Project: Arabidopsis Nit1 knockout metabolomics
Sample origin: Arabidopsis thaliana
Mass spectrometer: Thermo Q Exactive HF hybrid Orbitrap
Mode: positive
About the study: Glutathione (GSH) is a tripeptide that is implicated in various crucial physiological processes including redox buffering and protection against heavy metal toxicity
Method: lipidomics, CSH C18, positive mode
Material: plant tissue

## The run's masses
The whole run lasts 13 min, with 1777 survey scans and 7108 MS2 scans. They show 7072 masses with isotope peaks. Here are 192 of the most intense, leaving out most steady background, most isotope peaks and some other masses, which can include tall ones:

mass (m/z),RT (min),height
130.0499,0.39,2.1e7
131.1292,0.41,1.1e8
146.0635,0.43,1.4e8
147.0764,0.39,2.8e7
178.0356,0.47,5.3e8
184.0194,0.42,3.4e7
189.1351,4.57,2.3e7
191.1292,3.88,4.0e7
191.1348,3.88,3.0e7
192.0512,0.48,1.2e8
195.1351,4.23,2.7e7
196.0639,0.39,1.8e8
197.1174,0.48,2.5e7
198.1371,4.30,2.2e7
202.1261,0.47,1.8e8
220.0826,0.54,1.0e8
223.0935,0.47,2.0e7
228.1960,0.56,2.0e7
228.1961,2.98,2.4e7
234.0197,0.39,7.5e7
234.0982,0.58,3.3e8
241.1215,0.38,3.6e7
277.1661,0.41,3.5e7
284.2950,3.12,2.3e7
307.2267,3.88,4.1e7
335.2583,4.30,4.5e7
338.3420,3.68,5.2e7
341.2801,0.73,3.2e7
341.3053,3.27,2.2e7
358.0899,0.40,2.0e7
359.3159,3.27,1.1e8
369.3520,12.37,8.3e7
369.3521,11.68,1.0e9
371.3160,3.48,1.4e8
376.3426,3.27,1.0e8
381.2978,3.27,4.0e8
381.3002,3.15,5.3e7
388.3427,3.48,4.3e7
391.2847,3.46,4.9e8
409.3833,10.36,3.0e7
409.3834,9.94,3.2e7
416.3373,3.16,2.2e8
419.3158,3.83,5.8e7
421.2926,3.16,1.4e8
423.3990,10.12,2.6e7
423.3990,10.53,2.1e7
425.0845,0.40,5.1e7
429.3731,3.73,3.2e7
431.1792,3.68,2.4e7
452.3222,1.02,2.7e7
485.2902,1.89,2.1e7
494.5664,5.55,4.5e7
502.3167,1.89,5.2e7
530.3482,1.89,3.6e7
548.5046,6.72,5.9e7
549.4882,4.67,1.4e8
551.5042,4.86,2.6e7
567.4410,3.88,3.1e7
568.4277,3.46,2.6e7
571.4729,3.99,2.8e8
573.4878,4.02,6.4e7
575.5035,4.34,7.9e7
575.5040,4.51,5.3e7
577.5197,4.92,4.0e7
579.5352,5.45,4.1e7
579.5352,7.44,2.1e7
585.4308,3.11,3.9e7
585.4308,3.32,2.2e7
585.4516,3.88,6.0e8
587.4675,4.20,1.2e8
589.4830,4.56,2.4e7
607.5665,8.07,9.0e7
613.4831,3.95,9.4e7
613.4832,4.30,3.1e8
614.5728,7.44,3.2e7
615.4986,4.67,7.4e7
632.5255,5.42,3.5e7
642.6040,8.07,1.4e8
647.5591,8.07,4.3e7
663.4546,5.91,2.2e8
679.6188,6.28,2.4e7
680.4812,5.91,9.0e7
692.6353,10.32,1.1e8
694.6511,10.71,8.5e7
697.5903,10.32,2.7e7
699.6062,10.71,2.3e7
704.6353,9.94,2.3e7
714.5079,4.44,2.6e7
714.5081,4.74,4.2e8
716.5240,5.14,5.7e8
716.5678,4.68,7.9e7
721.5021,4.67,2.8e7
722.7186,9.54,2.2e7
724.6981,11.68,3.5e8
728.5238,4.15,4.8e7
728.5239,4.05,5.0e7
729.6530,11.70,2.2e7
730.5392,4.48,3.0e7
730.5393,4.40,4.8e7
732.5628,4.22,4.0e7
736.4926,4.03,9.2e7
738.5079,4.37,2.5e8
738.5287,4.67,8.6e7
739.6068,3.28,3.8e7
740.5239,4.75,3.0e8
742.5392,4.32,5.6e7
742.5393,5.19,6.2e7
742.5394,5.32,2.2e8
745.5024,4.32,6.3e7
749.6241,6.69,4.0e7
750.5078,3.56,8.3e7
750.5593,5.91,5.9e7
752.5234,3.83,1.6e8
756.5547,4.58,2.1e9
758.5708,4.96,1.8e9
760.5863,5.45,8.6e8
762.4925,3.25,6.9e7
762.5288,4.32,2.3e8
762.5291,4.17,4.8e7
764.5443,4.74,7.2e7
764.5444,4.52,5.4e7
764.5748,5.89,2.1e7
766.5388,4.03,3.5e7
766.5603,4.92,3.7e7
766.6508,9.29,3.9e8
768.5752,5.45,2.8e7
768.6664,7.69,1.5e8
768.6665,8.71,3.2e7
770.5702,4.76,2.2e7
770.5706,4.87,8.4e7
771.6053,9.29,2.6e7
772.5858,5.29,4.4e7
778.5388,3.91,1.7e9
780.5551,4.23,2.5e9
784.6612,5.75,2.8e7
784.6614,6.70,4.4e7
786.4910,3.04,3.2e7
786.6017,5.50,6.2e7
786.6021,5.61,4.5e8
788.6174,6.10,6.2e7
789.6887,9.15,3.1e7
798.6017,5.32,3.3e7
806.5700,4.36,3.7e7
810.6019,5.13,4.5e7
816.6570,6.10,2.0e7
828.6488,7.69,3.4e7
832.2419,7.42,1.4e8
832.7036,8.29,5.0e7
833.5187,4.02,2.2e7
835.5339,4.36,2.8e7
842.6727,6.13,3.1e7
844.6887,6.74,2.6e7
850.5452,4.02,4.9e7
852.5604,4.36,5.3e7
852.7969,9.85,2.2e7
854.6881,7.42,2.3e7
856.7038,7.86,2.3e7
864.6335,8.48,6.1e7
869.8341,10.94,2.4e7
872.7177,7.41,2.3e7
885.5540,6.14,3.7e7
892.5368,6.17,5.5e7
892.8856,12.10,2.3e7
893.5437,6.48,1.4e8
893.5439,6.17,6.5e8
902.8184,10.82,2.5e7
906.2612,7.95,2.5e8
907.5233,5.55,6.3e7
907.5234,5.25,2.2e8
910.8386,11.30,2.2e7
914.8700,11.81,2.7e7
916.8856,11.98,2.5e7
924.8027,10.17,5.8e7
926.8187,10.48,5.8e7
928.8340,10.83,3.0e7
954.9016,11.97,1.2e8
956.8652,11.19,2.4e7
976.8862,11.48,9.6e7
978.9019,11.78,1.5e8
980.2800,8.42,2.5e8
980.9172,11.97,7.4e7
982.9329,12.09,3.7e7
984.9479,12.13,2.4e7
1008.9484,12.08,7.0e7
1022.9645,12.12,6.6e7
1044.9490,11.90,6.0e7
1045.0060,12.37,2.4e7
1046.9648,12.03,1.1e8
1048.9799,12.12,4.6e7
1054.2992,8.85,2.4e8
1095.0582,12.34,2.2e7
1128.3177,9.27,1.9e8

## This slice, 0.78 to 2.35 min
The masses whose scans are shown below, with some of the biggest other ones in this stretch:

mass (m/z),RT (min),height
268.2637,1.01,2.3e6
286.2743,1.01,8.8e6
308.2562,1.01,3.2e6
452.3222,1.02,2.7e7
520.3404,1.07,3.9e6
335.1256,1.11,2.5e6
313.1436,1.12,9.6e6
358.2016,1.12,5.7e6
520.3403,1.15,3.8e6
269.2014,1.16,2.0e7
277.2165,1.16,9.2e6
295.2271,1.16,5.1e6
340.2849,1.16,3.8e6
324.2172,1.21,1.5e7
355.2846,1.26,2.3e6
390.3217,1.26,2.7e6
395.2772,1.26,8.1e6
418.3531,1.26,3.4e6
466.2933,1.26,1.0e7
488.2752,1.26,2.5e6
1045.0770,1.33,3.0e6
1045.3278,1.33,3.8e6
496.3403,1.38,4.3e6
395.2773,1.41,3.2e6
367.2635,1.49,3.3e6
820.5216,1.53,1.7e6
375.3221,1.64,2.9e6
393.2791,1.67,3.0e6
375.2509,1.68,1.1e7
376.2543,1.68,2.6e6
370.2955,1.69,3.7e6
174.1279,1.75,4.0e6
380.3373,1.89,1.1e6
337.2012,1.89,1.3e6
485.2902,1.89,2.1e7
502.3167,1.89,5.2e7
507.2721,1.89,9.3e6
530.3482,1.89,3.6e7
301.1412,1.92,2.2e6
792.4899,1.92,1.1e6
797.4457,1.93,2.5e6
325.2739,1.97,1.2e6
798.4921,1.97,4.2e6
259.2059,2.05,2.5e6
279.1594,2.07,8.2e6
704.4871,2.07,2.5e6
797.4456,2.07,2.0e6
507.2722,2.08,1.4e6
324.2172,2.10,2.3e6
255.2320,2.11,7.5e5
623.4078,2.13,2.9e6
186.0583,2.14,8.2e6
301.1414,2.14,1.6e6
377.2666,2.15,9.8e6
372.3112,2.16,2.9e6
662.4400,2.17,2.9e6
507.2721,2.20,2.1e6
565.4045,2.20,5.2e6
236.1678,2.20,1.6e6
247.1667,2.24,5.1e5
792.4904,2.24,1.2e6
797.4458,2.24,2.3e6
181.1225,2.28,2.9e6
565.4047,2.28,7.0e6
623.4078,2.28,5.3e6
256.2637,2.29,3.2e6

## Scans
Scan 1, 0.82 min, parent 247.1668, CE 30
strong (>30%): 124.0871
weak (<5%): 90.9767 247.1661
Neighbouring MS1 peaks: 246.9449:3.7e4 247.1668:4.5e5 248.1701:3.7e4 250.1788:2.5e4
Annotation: Best ion formula, uncertain: C12H19N6+.

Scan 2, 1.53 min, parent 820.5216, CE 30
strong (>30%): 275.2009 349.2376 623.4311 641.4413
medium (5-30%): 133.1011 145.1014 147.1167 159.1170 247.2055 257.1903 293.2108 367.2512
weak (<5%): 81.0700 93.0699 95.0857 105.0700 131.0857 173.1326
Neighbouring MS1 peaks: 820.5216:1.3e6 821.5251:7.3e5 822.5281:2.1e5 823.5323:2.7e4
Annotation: [M+NH4]+ of C45H70O12; probably arabidopside B, CCC=CCC1C(=O)C=CC1CCCCCCCC(=O)OCC(COC1OC(CO)C(O)C(O)C1O)OC(=O)CCCCCCCC1C=CC(=O)C1CC=CCC or a near isomer.

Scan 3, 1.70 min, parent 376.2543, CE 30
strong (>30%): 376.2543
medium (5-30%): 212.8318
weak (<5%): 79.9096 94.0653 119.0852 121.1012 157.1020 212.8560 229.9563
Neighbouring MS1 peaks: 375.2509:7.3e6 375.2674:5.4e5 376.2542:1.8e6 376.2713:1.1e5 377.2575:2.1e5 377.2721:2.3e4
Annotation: The ion is C21H36NaO4+. What was isolated is the M+1 isotope of that ion.

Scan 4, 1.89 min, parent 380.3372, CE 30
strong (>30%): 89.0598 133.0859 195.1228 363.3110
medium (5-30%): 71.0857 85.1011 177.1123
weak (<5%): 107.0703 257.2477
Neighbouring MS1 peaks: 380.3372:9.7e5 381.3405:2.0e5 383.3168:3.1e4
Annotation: [M+NH4]+ of C20H42O5; probably 3,6,9,12-Tetraoxatetracosan-1-ol, CCCCCCCCCCCCOCCOCCOCCOCCO or a near isomer. Likely class: Organooxygen compounds.

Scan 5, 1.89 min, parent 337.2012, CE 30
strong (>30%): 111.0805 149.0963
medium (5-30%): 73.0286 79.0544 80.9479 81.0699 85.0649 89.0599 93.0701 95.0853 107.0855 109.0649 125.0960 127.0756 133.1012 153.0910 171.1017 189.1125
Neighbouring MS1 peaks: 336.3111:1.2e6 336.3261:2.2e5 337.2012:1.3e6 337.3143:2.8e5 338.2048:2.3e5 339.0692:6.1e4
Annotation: The ion is C19H29O5+.

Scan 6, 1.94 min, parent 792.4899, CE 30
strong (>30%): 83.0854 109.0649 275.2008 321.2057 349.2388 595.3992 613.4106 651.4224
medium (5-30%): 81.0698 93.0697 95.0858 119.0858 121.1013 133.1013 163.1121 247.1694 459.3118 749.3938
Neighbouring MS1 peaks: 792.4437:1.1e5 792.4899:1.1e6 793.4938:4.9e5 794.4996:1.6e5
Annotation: Fragment formulas: 595.3992 C37H55O6+, 349.2388 C21H33O4+, 109.0649 C7H9O+. Best ion formula, uncertain: C43H70NO12+.
Candidates for C43H66O12 [M+NH4]+, with the chance of each: arabidopside A, CCC=CCC1C(=O)C=CC1CCCCCCCC(=O)OCC(COC1OC(CO)C(O)C(O)C1O)OC(=O)CCCCCC1C=CC(=O)C1CC=CCC (23%) | something else (77%)

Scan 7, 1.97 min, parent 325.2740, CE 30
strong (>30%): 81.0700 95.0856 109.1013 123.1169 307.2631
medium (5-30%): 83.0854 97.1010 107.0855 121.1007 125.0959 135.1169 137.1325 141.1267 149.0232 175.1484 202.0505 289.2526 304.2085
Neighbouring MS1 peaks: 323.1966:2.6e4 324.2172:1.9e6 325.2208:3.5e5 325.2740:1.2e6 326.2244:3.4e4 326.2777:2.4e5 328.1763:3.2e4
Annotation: Assigned product ions: 307.2631 C20H35O2+, 123.1169 C9H15+, 109.1013 C8H13+, 95.0856 C7H11+, 83.0854 C6H11+, 81.0700 C6H9+. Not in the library, but it fragments like FA 20:3 offset by +18.0106 = +H2O. Ion formula C20H37O3+. The formula is firmer than the structure.

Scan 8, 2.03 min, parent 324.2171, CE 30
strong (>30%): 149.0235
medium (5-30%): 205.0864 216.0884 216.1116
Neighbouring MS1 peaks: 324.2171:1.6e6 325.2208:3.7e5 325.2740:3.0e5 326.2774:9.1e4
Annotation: Best ion formula, uncertain: C18H30NO4+. Likely class: Benzene and substituted derivatives.

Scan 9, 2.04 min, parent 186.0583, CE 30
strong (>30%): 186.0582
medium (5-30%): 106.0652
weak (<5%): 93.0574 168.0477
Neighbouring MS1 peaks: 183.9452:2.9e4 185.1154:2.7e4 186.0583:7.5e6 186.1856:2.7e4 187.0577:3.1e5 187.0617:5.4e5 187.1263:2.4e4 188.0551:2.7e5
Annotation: Best ion formula, uncertain: C8H12NO2S+. This spectrum alone may not be enough to confirm it.

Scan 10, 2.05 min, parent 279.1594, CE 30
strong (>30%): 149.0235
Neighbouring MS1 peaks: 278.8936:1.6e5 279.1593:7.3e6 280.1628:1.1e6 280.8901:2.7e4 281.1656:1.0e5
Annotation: C16H23O4+; most likely C16H22O4 as [M+H]+. No structure assigned.
Candidates for C16H22O4 [M+H]+, with the chance of each: Dibutyl phthalate, CCCCOC(=O)c1ccccc1C(=O)OCCCC (44%) | something else (56%)

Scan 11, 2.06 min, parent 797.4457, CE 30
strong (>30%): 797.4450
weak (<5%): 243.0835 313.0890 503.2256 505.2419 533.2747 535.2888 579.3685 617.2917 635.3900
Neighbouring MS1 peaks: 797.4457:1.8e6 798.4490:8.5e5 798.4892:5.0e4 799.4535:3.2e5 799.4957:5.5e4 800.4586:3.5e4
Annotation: C43H66NaO12+; most likely C43H66O12 as [M+Na]+. No structure assigned.
Candidates for C43H66O12 [M+Na]+, with the chance of each: arabidopside A, CCC=CCC1C(=O)C=CC1CCCCCCCC(=O)OCC(COC1OC(CO)C(O)C(O)C1O)OC(=O)CCCCCC1C=CC(=O)C1CC=CCC (46%) | CCC=CCC1C(=O)C=CC1CCCCCCCC(=O)OC(COC(=O)CCCCCC1C=CC(=O)C1CC=CCC)COC1OC(CO)C(O)C(O)C1O (in silico) (3%) | something else (51%)

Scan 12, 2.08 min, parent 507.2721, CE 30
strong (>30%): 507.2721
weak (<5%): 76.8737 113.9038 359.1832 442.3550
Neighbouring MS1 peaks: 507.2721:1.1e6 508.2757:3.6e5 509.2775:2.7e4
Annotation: Best ion formula, uncertain: C29H40NaO6+. This scan alone may not settle the call.

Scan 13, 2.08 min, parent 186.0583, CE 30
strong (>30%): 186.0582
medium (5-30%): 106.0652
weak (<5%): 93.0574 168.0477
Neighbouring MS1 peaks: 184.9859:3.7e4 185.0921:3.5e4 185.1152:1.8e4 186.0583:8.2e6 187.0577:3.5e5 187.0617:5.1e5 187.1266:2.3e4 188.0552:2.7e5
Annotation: Best ion formula, uncertain: C8H12NO2S+. This spectrum alone may not be enough to confirm it.

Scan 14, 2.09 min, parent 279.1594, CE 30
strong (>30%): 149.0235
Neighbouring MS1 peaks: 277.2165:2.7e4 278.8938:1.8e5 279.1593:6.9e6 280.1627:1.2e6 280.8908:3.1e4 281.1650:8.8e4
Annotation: C16H23O4+; most likely C16H22O4 as [M+H]+. No structure assigned. Likely class: Benzene and substituted derivatives.
Candidates for C16H22O4 [M+H]+, with the chance of each: Dibutyl phthalate, CCCCOC(=O)c1ccccc1C(=O)OCCCC (44%) | Octyl hydrogen phthalate, CCCCCCCCOC(=O)c1ccccc1C(=O)O (5%) | Diisobutyl phthalate, CC(C)COC(=O)c1ccccc1C(=O)OCC(C)C (4%) | something else (47%)

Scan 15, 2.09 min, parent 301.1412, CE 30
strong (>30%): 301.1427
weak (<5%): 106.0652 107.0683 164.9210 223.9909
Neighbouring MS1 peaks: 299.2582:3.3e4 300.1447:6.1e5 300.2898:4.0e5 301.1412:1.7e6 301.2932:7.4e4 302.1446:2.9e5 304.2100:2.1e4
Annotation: The ion is C16H22NaO4+. This scan alone may not settle the call.

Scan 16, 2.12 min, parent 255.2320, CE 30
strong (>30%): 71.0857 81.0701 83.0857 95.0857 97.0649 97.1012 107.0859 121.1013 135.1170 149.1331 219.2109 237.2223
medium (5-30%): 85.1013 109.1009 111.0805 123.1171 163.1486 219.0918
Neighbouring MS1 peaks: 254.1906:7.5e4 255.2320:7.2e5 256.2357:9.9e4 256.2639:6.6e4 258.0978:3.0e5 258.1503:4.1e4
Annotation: The ion is C16H31O2+. Likely class: Fatty Acyls.

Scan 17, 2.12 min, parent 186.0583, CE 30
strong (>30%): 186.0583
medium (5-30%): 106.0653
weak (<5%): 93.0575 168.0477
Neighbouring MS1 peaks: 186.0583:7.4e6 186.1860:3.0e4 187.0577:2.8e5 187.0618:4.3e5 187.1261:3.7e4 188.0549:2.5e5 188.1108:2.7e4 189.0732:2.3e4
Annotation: Best ion formula, uncertain: C8H12NO2S+. This spectrum alone may not be enough to confirm it.

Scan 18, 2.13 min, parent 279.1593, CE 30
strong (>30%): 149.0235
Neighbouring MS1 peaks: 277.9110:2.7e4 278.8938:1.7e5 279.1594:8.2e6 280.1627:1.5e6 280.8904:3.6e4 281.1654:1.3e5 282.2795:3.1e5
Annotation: C16H23O4+; most likely C16H22O4 as [M+H]+. No structure assigned. Likely class: Benzene and substituted derivatives.
Candidates for C16H22O4 [M+H]+, with the chance of each: Dibutyl phthalate, CCCCOC(=O)c1ccccc1C(=O)OCCCC (44%) | Octyl hydrogen phthalate, CCCCCCCCOC(=O)c1ccccc1C(=O)O (5%) | Diisobutyl phthalate, CC(C)COC(=O)c1ccccc1C(=O)OCC(C)C (5%) | something else (46%)

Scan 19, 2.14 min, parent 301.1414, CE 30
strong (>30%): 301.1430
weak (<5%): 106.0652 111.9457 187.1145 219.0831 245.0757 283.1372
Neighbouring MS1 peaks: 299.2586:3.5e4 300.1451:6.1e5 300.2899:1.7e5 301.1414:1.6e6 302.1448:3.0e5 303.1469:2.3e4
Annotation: The ion is C16H22NaO4+. This scan alone may not settle the call.

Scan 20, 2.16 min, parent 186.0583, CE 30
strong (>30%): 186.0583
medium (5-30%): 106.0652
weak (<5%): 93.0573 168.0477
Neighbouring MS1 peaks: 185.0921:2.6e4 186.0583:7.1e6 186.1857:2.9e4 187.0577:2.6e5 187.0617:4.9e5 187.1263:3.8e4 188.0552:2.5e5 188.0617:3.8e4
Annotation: Best ion formula, uncertain: C8H12NO2S+. This spectrum alone may not be enough to confirm it.

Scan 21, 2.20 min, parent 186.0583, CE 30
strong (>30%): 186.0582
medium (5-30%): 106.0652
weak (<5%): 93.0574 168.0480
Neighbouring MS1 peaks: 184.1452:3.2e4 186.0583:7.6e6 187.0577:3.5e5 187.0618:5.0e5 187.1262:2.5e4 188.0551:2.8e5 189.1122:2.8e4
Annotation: Best ion formula, uncertain: C8H12NO2S+. This spectrum alone may not be enough to confirm it.

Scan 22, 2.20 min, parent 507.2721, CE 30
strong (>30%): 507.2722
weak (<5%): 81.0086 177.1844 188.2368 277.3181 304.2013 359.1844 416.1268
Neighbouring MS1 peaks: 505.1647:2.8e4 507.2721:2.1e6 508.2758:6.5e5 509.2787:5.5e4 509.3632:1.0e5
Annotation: The ion is C29H40NaO6+. This scan alone may not settle the call.
Candidates for C29H40O6 [M+Na]+, with the chance of each: CCCc1ccc(C2OC(C(O)CO)C3OC(c4ccc(CCC)cc4)OC(CCC)C3O2)cc1 (23%) | something else (77%)

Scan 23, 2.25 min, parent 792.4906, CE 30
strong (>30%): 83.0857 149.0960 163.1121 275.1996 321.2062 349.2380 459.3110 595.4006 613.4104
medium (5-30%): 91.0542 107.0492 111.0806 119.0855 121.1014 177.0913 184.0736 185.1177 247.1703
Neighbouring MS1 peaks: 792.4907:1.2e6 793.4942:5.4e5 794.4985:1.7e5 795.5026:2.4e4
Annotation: Fragment formulas: 613.4104 C37H57O7+, 595.4006 C37H55O6+, 349.2380 C21H33O4+, 321.2062 C19H29O4+, 149.0960 C10H13O+, 83.0857 C6H11+. C43H70NO12+; most likely C43H66O12 as [M+NH4]+. No structure assigned.
Candidates for C43H66O12 [M+NH4]+, with the chance of each: arabidopside A, CCC=CCC1C(=O)C=CC1CCCCCCCC(=O)OCC(COC1OC(CO)C(O)C(O)C1O)OC(=O)CCCCCC1C=CC(=O)C1CC=CCC (40%) | CCC1(C2OC(C3OC(O)(CO)C(C)CC3C)CC2C)CCC(C2(C)CCC3(CC(OC(=O)c4ccccc4)C(C)C(C(C)C(OC)C(C)C(=O)O)O3)O2)O1 (3%) | CCC1(C2OC(C3OC(O)(COC(=O)c4ccccc4)C(C)CC3C)CC2C)CCC(C2(C)CCC3(CC(O)C(C)C(C(C)C(OC)C(C)C(=O)O)O3)O2)O1 (3%) | something else (54%)

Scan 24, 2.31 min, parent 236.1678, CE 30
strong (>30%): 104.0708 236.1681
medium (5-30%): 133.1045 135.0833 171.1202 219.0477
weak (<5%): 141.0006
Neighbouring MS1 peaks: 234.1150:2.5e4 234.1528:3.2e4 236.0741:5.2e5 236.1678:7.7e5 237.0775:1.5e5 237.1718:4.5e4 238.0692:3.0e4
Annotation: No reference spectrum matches. Candidate ion formulas, none certain: C11H26NO2S+, score 0.48. Small ions: 104.0708 C4H10NO2+.

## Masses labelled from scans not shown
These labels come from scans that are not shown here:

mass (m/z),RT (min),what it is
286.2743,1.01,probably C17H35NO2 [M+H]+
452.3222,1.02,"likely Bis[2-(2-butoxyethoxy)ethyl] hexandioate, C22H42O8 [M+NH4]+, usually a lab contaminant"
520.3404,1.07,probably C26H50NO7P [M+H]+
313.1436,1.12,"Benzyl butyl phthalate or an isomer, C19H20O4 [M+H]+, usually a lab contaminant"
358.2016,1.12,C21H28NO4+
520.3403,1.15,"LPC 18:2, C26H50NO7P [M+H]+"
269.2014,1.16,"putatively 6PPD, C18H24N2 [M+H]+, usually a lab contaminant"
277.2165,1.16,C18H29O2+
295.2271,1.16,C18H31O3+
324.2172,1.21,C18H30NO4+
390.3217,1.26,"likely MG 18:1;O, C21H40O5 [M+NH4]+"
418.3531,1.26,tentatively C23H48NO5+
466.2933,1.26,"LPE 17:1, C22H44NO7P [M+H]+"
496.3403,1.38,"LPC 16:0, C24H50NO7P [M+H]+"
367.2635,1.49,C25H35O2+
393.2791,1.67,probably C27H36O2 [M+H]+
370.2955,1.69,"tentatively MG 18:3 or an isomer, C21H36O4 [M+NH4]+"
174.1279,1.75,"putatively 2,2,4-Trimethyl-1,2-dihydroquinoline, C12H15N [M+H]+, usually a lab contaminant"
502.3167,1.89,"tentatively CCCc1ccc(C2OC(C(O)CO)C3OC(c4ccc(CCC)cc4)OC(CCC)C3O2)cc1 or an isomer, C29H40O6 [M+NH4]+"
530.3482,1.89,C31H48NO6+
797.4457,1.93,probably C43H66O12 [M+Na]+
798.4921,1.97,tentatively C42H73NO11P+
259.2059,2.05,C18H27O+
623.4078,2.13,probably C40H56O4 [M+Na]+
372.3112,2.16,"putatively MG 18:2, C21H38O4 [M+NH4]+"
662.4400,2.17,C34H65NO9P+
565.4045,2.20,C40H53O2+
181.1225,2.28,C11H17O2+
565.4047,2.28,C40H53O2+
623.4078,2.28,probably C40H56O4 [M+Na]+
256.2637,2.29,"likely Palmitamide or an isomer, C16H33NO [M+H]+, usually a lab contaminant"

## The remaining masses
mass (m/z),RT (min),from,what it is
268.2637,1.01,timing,probably [M+H-H2O]+ of the molecule that gives 286.2743 (C17H35NO2)
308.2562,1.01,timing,probably [M+Na]+ of the molecule that gives 286.2743 (C17H35NO2)
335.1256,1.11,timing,"probably [M+Na]+ of the molecule that gives 313.1436 (Benzyl butyl phthalate or an isomer), usually a lab contaminant"
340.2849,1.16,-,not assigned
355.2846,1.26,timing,probably [M+H-H2O]+ of the molecule that gives 390.3217 (likely MG 18:1;O)
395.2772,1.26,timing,probably [M+Na]+ of the molecule that gives 390.3217 (likely MG 18:1;O)
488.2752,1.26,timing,probably [M+Na]+ of the molecule that gives 466.2933 (LPE 17:1)
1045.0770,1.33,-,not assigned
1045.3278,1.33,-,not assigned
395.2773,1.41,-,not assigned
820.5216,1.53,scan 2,"likely arabidopside B or an isomer, C45H70O12 [M+NH4]+"
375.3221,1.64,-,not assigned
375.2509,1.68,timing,probably [M+Na]+ of the molecule that gives 370.2955 (tentatively MG 18:3 or an isomer)
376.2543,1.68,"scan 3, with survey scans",probably an isotope peak of 375.2509
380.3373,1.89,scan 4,"likely 3,6,9,12-Tetraoxatetracosan-1-ol or an isomer, C20H42O5 [M+NH4]+, usually a lab contaminant"
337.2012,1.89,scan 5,C19H29O5+
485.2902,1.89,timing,probably [M+H]+ of the molecule that gives 502.3167 (C29H40O6)
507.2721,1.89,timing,probably [M+Na]+ of the molecule that gives 502.3167 (C29H40O6)
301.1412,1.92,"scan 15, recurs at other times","probably C16H22NaO4+ (perhaps background, or a peak's tail)"
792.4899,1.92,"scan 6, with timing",probably [M+NH4]+ of the molecule that gives 797.4457 (C43H66O12)
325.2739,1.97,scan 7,C20H37O3+
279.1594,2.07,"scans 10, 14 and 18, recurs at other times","probably C16H22O4 [M+H]+ (perhaps background, or a peak's tail)"
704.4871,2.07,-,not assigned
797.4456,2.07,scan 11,probably C43H66O12 [M+Na]+
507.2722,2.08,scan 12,tentatively C29H40NaO6+
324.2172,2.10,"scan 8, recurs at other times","tentatively C18H30NO4+ (perhaps background, or a peak's tail)"
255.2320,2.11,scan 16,C16H31O2+
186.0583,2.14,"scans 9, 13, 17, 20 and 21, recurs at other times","tentatively C8H12NO2S+ (perhaps background, or a peak's tail)"
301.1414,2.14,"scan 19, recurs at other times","probably C16H22NaO4+ (perhaps background, or a peak's tail)"
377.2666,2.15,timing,probably [M+Na]+ of the molecule that gives 372.3112 (putatively MG 18:2)
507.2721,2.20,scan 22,probably C29H40NaO6+
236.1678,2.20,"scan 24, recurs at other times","not assigned (perhaps background, or a peak's tail)"
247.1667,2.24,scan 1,tentatively C12H19N6+
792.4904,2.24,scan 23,probably C43H66O12 [M+NH4]+
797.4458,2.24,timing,probably [M+Na]+ of the molecule that gives 792.4904 (C43H66O12)

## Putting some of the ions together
- At 1.01 min, 3 masses probably come from one molecule, C17H35NO2: 286.2743 [M+H]+, 308.2562 [M+Na]+ and 268.2637 [M+H-H2O]+.
- At 1.12 min, 2 masses probably come from one molecule, Benzyl butyl phthalate or an isomer (C19H20O4), usually a lab contaminant: 313.1436 [M+H]+ and 335.1256 [M+Na]+.
- At 1.26 min, 2 masses probably come from one molecule, LPE 17:1 (C22H44NO7P): 466.2933 [M+H]+ and 488.2752 [M+Na]+.
- At 1.26 min, 3 masses probably come from one molecule, likely MG 18:1;O (C21H40O5): 390.3217 [M+NH4]+, 395.2772 [M+Na]+ and 355.2846 [M+H-H2O]+.
- At 1.69 min, 2 masses probably come from one molecule, tentatively MG 18:3 or an isomer (C21H36O4): 370.2955 [M+NH4]+ and 375.2509 [M+Na]+.
- At 1.89 min, 3 masses probably come from one molecule, tentatively CCCc1ccc(C2OC(C(O)CO)C3OC(c4ccc(CCC)cc4)OC(CCC)C3O2)cc1 or an isomer (C29H40O6): 502.3167 [M+NH4]+, 485.2902 [M+H]+ and 507.2721 [M+Na]+.
- At 1.93 min, 2 masses probably come from one molecule, C43H66O12: 797.4457 [M+Na]+ and 792.4899 [M+NH4]+.
- At 2.16 min, 2 masses probably come from one molecule, putatively MG 18:2 (C21H38O4): 372.3112 [M+NH4]+ and 377.2666 [M+Na]+.
- At 2.24 min, 2 masses probably come from one molecule, C43H66O12: 792.4904 [M+NH4]+ and 797.4458 [M+Na]+.